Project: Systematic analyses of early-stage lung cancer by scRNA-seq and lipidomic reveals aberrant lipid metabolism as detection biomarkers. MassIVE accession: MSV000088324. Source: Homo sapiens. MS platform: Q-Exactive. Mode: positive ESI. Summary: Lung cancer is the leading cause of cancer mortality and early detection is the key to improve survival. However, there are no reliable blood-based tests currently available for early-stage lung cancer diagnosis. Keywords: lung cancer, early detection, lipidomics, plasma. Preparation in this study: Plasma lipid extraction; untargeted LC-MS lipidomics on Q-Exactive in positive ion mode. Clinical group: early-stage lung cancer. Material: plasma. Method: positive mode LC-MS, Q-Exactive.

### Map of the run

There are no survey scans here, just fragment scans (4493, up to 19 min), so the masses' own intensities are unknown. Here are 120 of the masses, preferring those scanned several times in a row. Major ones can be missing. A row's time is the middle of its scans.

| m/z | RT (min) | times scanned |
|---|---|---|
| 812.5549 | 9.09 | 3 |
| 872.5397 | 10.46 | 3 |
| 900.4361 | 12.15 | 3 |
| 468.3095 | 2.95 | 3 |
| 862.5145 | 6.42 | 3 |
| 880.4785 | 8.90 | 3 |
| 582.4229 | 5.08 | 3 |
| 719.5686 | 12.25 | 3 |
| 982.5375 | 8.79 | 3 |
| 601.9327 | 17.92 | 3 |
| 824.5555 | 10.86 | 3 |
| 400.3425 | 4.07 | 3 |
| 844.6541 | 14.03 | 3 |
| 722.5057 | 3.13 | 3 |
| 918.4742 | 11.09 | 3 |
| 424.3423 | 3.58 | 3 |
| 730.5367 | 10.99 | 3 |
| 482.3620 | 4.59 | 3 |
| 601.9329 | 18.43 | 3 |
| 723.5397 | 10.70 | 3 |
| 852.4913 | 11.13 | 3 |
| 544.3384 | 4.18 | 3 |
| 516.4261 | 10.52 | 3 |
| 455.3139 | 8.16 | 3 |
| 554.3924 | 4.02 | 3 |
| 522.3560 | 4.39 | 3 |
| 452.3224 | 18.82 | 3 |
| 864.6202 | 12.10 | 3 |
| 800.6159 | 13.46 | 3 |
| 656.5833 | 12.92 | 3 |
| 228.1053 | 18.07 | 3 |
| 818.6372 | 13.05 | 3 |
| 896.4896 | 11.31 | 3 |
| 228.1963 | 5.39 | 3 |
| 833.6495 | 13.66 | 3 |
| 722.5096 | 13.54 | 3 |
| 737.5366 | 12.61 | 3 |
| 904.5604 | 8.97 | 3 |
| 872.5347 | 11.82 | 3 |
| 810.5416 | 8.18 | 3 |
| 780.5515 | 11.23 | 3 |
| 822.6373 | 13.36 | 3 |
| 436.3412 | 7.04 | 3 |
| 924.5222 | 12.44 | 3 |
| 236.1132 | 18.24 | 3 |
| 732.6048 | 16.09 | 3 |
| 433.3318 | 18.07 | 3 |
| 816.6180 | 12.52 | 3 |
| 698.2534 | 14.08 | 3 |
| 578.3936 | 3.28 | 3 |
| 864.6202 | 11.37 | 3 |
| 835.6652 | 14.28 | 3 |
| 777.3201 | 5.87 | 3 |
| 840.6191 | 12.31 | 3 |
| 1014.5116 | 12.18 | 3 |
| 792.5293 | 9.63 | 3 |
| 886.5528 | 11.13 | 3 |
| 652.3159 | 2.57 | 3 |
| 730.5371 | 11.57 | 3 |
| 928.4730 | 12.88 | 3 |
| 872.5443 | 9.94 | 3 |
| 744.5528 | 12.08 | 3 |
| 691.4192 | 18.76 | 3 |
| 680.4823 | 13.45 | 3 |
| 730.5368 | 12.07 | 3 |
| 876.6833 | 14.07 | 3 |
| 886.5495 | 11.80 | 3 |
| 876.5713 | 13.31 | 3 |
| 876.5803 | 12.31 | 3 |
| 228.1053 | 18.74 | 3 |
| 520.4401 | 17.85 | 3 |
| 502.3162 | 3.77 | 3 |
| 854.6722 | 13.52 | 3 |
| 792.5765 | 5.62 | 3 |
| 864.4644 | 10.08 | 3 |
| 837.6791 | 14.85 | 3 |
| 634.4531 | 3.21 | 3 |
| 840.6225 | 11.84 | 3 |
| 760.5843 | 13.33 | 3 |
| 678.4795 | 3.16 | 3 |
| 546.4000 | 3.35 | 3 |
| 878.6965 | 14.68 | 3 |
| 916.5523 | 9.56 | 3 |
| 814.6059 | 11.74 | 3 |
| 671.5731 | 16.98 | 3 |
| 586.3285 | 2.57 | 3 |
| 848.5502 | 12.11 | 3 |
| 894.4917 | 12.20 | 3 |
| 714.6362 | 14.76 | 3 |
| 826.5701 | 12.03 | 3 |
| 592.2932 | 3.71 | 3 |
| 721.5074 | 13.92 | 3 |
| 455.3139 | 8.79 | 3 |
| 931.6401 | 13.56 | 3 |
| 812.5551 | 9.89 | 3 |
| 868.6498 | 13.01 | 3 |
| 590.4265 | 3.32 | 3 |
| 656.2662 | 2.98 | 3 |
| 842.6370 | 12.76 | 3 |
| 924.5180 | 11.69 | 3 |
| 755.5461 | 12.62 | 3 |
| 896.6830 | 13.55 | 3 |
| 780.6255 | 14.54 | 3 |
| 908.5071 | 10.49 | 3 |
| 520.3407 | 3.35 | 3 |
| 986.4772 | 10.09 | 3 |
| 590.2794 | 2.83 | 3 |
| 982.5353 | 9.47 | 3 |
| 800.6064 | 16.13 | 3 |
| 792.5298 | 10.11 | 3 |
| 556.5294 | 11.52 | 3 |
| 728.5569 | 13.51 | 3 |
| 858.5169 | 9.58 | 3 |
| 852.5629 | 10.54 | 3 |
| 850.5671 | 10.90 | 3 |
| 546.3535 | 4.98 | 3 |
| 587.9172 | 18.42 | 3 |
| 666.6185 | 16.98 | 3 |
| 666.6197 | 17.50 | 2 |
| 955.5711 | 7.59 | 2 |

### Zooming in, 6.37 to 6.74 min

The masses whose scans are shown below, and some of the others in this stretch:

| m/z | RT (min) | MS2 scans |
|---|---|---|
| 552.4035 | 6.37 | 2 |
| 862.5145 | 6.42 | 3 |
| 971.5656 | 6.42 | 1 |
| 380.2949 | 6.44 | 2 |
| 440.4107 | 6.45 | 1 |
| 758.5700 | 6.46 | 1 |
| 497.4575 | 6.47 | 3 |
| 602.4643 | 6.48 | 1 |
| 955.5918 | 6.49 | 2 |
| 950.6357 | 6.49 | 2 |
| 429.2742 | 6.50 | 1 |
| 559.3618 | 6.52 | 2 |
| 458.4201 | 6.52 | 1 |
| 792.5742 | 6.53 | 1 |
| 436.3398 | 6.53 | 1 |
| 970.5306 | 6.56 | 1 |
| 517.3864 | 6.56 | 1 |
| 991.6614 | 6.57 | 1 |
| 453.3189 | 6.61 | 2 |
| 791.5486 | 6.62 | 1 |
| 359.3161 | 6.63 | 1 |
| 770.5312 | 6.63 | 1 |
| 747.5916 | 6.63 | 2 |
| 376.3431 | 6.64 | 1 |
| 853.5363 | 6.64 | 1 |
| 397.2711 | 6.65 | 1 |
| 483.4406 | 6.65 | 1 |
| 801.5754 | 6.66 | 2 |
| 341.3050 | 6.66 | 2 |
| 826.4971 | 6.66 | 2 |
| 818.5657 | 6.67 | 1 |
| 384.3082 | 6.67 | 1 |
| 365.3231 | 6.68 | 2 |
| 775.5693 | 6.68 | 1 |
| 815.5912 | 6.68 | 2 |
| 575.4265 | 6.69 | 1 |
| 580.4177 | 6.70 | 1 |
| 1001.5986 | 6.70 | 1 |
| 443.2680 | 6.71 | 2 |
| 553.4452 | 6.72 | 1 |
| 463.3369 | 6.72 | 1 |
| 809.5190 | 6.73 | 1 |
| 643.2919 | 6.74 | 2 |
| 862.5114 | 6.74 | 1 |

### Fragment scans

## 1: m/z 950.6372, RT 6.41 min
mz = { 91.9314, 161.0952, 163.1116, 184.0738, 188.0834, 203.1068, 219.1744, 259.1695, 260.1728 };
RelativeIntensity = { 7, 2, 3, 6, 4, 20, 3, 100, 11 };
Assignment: Ion formula probably C56H88NO11+.
Peaks: m/z 203.1068 C13H15O2+; m/z 259.1695 C17H23O2+

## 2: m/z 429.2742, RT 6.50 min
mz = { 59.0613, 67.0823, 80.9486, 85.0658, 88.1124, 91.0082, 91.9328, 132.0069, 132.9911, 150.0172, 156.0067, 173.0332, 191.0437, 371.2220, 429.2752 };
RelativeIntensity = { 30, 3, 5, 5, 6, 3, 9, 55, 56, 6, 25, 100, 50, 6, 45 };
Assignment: Fragments with one fitting formula: 88.1124 C5H14N+, 59.0613 C2H7N2+. No confident formula. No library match.

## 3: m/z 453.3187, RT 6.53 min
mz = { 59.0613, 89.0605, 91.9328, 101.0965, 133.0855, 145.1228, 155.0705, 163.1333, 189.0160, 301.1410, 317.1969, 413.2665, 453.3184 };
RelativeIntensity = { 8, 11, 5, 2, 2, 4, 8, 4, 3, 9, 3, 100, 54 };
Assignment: Ion formula probably C24H46NaO6+. A better scan would help confirm this. Some main peaks are unassigned, so the spectrum may be mixed.

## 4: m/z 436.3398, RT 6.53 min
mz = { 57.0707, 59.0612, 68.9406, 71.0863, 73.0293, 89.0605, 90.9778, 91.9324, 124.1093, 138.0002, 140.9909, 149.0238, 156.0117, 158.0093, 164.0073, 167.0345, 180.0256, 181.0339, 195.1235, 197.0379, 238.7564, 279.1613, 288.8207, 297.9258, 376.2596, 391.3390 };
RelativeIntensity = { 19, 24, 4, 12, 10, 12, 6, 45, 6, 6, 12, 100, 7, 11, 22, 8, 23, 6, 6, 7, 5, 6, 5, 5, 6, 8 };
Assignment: [M+NH4]+ of C26H42O4; a weak lead is Diisononyl phthalate, CC(C)CCCCCCOC(=O)c1ccccc1C(=O)OCCCCCCC(C)C or something close to it. A better scan would help confirm this.
Peaks: m/z 57.0707 C4H9+; m/z 71.0863 C5H11+; m/z 73.0293 C3H5O2+; m/z 149.0238 C8H5O3+; m/z 167.0345 C8H7O4+; m/z 279.1613 C16H23O4+
Chance of each structure for C26H42O4 [M+NH4]+: Diisononyl phthalate, CC(C)CCCCCCOC(=O)c1ccccc1C(=O)OCCCCCCC(C)C: 0.21; Dinonyl phthalate, CCCCCCCCCOC(=O)c1ccccc1C(=O)OCCCCCCCCC: 0.07; 2-O-heptan-4-yl 1-O-undecyl benzene-1,2-dicarboxylate, CCCCCCCCCCCOC(=O)c1ccccc1C(=O)OC(CCC)CCC: 0.06; Octyl decyl phthalate, CCCCCCCCCCOC(=O)c1ccccc1C(=O)OCCCCCCCC: 0.05; 2-octadecoxycarbonylbenzoic acid, CCCCCCCCCCCCCCCCCCOC(=O)c1ccccc1C(=O)O: 0.03; something else: 0.58

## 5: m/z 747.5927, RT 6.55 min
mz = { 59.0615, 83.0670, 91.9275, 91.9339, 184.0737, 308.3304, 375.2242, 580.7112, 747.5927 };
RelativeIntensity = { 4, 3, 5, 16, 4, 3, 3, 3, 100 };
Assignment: Ion formula probably C42H84O8P+. A better scan would help confirm this.

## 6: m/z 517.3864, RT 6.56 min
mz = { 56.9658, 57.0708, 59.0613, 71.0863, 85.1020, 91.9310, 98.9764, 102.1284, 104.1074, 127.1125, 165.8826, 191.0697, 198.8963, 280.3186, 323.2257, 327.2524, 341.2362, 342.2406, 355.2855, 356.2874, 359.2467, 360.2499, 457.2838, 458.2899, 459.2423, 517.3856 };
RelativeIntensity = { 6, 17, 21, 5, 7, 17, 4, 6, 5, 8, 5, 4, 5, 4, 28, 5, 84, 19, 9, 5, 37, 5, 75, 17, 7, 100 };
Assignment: Fragments with one fitting formula: 104.1074 C5H14NO+, 102.1284 C6H16N+, 85.1020 C6H13+, 71.0863 C5H11+, 59.0613 C2H7N2+, 57.0708 C4H9+. No confident formula. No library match.

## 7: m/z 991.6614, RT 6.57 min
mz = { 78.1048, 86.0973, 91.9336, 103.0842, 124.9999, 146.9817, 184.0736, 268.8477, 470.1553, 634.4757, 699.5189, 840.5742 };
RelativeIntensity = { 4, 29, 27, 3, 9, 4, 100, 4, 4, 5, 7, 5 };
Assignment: Probably LPC 16:0, C24H50NO7P, as [2M+H]+. This ion alone may not settle the call.
Peaks: m/z 86.0973 C5H12N+; m/z 184.0736 C5H15NO4P+; m/z 634.4757 C34H70NO5P2+

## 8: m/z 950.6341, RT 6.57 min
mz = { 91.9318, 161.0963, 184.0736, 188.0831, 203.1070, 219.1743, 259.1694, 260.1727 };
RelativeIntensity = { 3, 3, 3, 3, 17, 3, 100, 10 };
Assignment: Ion formula probably C56H88NO11+.
Peaks: m/z 203.1070 C13H15O2+; m/z 259.1694 C17H23O2+

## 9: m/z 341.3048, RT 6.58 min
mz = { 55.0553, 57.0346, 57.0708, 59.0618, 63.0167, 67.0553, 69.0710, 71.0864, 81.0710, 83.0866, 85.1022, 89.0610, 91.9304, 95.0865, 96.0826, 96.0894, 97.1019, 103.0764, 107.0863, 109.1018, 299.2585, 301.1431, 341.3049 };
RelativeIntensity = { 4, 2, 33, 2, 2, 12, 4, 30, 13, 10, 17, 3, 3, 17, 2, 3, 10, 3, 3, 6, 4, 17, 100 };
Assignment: Probably MG 18:0, C21H42O4, as [M+H-H2O]+.
Peaks: m/z 55.0553 C4H7+; m/z 57.0346 C3H5O+; m/z 57.0708 C4H9+; m/z 67.0553 C5H7+; m/z 69.0710 C5H9+; m/z 71.0864 C5H11+; m/z 81.0710 C6H9+; m/z 83.0866 C6H11+; m/z 85.1022 C6H13+; m/z 95.0865 C7H11+; m/z 97.1019 C7H13+; m/z 103.0764 C5H11O2+; m/z 107.0863 C8H11+; m/z 109.1018 C8H13+; m/z 299.2585 C18H35O3+ loss of C3H6; m/z 341.3049 precursor

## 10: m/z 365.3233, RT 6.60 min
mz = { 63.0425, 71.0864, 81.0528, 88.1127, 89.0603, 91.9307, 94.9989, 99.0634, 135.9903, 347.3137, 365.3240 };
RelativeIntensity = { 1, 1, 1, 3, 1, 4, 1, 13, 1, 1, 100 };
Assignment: Losses from the precursor: H2O to 347.3137. Fragments with one fitting formula: 89.0603 C4H9O2+, 88.1127 C5H14N+, 71.0864 C5H11+. No confident formula. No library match.

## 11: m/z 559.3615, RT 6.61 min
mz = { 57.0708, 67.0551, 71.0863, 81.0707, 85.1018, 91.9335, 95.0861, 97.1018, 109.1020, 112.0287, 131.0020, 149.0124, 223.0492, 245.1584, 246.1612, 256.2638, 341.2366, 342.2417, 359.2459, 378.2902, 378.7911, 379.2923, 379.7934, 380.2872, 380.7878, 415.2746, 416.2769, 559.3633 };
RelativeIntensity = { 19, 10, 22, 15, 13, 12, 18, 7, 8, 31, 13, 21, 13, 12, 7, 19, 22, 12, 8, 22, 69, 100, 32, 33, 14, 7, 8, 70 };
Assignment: Fragments with one fitting formula: 109.1020 C8H13+, 97.1018 C7H13+, 85.1018 C6H13+, 81.0707 C6H9+, 71.0863 C5H11+, 67.0551 C5H7+, 57.0708 C4H9+. No confident formula. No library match.

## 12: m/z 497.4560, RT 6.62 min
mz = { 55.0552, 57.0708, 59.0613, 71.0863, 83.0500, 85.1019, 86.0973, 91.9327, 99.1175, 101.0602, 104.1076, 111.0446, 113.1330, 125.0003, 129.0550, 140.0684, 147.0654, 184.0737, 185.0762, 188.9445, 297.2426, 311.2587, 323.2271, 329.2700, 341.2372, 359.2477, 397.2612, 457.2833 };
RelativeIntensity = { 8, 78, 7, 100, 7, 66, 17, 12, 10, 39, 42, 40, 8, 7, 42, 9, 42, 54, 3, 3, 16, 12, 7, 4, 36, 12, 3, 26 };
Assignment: Fragments with one fitting formula: 113.1330 C8H17+, 104.1076 C5H14NO+, 99.1175 C7H15+, 86.0973 C5H12N+, 85.1019 C6H13+, 71.0863 C5H11+, 59.0613 C2H7N2+, 57.0708 C4H9+, 55.0552 C4H7+. Often a marker: 104.1076 (choline); isomers are possible. No confident formula. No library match.

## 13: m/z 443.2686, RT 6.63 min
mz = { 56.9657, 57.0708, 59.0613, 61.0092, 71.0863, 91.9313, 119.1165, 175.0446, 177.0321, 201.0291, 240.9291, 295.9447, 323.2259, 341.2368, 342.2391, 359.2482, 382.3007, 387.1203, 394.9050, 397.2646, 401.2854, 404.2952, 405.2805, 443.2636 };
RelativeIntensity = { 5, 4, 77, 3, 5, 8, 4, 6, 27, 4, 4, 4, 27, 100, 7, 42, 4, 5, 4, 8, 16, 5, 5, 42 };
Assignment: Fragments with one fitting formula: 71.0863 C5H11+, 59.0613 C2H7N2+. Ranked ion formulas (unconfirmed): C21H39N4O4S+ 0.17. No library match.

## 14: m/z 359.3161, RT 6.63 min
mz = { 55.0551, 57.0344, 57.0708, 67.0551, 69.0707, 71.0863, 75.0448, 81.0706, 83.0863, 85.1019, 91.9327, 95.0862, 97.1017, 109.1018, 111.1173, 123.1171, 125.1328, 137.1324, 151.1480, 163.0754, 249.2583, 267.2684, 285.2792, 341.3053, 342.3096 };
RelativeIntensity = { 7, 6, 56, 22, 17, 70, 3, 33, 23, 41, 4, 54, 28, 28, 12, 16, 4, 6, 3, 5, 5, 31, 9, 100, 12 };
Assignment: Elutes with scan 9, and together they fit one molecule, C21H42O4, as [M+H-H2O]+ there and [M+H]+ here. C21H42O4, seen as [M+H]+: MG 18:0. The spectrum gives chain length, not branching or attachment site. Class: monoacylglycerol.
Peaks: m/z 55.0551 C4H7+; m/z 57.0344 C3H5O+; m/z 57.0708 C4H9+; m/z 67.0551 C5H7+; m/z 69.0707 C5H9+; m/z 71.0863 C5H11+; m/z 75.0448 C3H7O2+; m/z 81.0706 C6H9+; m/z 83.0863 C6H11+; m/z 85.1019 C6H13+; m/z 95.0862 C7H11+; m/z 97.1017 C7H13+; m/z 109.1018 C8H13+; m/z 111.1173 C8H15+; m/z 123.1171 C9H15+; m/z 125.1328 C9H17+; m/z 137.1324 C10H17+; m/z 151.1480 C11H19+; m/z 249.2583 C18H33+; m/z 267.2684 C18H35O+ loss of C3H8O3; m/z 285.2792 C18H37O2+ loss of C3H6O2; m/z 341.3053 C21H41O3+ loss of H2O

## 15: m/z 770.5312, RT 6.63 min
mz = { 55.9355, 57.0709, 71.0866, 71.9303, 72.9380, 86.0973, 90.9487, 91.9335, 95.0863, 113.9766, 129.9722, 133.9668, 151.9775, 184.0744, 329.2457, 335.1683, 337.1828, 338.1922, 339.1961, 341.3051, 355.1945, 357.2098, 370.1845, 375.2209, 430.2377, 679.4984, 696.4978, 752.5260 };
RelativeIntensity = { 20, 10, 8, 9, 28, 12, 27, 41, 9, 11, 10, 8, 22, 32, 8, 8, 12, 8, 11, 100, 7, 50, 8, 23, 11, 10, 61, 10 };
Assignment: Fragments with one fitting formula: 95.0863 C7H11+, 86.0973 C5H12N+, 71.0866 C5H11+, 57.0709 C4H9+. No confident formula. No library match.

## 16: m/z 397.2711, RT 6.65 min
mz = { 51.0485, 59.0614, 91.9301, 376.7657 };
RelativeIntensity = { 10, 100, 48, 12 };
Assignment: The ion is C21H42KO4+. This ion alone may not settle the call. Some main peaks are unassigned, so the spectrum may be mixed.

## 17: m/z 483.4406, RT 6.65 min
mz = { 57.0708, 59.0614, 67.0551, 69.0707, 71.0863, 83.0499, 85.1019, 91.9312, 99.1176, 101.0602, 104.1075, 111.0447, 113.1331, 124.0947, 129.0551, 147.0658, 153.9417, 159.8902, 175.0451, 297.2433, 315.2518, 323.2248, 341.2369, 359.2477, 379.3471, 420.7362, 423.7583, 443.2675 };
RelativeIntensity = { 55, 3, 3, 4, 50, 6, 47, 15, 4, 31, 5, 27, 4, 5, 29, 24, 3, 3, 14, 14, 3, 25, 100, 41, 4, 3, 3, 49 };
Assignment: Ion C30H59O4+, likely [M+H]+ of C30H58O4; structure open. Class: Fatty Acyls.
Peaks: m/z 57.0708 C4H9+; m/z 71.0863 C5H11+; m/z 83.0499 C5H7O+; m/z 85.1019 C6H13+; m/z 99.1176 C7H15+; m/z 101.0602 C5H9O2+; m/z 111.0447 C6H7O2+; m/z 113.1331 C8H17+; m/z 129.0551 C6H9O3+; m/z 147.0658 C6H11O4+; m/z 297.2433 C18H33O3+
Chance of each structure for C30H58O4 [M+H]+: bis(10-methylundecyl) hexanedioate, CC(C)CCCCCCCCCOC(=O)CCCCC(=O)OCCCCCCCCCC(C)C: 0.17; didodecyl hexanedioate, CCCCCCCCCCCCOC(=O)CCCCC(=O)OCCCCCCCCCCCC: 0.15; bis(2-ethyldecyl) hexanedioate, CCCCCCCCC(CC)COC(=O)CCCCC(=O)OCC(CC)CCCCCCCC: 0.05; bis(2-butyloctyl) hexanedioate, CCCCCCC(CCCC)COC(=O)CCCCC(=O)OCC(CCCC)CCCCCC: 0.04; something else: 0.59

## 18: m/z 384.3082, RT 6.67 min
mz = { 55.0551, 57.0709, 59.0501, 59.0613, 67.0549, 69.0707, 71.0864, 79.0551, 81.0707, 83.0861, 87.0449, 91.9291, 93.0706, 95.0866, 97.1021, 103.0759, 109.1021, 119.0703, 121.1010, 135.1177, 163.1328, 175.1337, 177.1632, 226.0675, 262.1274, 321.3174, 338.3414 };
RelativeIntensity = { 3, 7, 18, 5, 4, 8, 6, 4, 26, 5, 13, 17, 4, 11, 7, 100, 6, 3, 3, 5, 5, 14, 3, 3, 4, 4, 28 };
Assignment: Fragments with one fitting formula: 163.1328 C8H19O3+, 135.1177 C10H15+, 109.1021 C8H13+, 97.1021 C7H13+, 95.0866 C7H11+, 87.0449 C4H7O2+, 81.0707 C6H9+, 71.0864 C5H11+, 69.0707 C5H9+, 59.0613 C2H7N2+, 59.0501 C3H7O+, 57.0709 C4H9+. Ranked ion formulas (unconfirmed): C22H42NO4+ 0.27. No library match.

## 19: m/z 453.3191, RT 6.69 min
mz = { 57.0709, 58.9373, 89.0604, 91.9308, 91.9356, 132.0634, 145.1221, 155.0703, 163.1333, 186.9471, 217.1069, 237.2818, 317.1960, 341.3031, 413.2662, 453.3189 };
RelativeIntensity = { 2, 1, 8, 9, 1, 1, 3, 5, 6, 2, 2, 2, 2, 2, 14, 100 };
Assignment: Ion formula probably C24H46NaO6+. A better scan would help confirm this.
Peaks: m/z 57.0709 C4H9+; m/z 145.1221 C8H17O2+; m/z 163.1333 C8H19O3+; m/z 341.3031 C21H41O3+; m/z 453.3189 precursor

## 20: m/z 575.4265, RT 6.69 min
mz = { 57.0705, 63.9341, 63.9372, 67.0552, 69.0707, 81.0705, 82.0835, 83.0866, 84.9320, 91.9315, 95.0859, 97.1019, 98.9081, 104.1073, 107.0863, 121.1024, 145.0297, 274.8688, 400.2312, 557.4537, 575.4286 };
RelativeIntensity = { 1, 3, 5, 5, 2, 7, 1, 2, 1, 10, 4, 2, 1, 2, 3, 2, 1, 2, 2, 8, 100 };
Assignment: Fragments with one fitting formula: 121.1024 C9H13+, 107.0863 C8H11+, 104.1073 C5H14NO+, 97.1019 C7H13+, 83.0866 C6H11+, 81.0705 C6H9+, 69.0707 C5H9+, 67.0552 C5H7+, 57.0705 C4H9+. Often a marker: 104.1073 (choline); isomers are possible. No confident formula. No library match.

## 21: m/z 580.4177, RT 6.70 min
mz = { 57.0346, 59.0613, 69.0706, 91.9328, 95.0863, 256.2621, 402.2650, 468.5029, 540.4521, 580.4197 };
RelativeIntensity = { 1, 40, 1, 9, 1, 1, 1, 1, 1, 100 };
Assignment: The ion is C31H59NNaO7+. This ion alone may not settle the call.

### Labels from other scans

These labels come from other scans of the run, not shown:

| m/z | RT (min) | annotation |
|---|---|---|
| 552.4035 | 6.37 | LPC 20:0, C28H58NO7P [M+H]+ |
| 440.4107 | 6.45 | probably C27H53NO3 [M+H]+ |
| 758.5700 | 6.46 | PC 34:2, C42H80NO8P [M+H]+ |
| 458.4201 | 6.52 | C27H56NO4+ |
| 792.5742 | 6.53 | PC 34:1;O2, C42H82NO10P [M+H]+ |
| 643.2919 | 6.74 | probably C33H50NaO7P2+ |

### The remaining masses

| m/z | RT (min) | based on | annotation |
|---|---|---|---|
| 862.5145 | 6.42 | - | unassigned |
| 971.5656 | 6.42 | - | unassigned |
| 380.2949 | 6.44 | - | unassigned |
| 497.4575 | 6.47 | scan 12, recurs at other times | unassigned (perhaps background, or a peak's tail) |
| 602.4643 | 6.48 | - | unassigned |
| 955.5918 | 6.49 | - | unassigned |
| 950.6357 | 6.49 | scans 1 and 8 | tentatively C56H88NO11+ |
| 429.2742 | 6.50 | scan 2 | unassigned |
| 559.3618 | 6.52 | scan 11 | unassigned |
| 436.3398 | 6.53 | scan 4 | tentatively Diisononyl phthalate or an isomer, C26H42O4 [M+NH4]+, usually a lab contaminant |
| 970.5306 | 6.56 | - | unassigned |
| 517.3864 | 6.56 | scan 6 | unassigned |
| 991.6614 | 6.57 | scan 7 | likely LPC 16:0, C24H50NO7P [2M+H]+ |
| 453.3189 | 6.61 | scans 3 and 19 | tentatively C24H46NaO6+ (the spectrum may be mixed) |
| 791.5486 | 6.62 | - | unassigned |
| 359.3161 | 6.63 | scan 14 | putatively MG 18:0, C21H42O4 [M+H]+ |
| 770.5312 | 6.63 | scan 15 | unassigned |
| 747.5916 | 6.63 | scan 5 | tentatively C42H84O8P+ |
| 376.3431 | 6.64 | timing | probably [M+NH4]+ of the molecule that gives 359.3161 (putatively MG 18:0) |
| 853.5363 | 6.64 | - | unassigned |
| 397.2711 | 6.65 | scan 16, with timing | probably [M+K]+ of the molecule that gives 359.3161 (putatively MG 18:0) |
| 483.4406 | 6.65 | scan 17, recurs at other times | probably C30H58O4 [M+H]+ (perhaps background, or a peak's tail) |
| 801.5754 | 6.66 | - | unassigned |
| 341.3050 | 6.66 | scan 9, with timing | probably [M+H-H2O]+ of the molecule that gives 359.3161 (putatively MG 18:0) |
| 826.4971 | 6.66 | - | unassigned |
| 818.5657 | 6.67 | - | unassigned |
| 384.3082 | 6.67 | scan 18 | unassigned |
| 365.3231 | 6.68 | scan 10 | unassigned |
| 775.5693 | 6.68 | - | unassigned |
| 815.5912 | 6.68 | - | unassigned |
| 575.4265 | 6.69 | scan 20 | unassigned |
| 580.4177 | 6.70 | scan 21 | probably C31H59NNaO7+ |
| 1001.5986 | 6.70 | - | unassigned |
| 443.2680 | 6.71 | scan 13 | unassigned |
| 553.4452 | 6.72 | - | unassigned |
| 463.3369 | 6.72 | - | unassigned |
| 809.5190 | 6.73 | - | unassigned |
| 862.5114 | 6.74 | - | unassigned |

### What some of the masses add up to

- At 6.63 min, 4 masses probably come from one molecule, putatively MG 18:0 (C21H42O4): 359.3161 [M+H]+, 376.3431 [M+NH4]+, 397.2711 [M+K]+ and 341.3050 [M+H-H2O]+.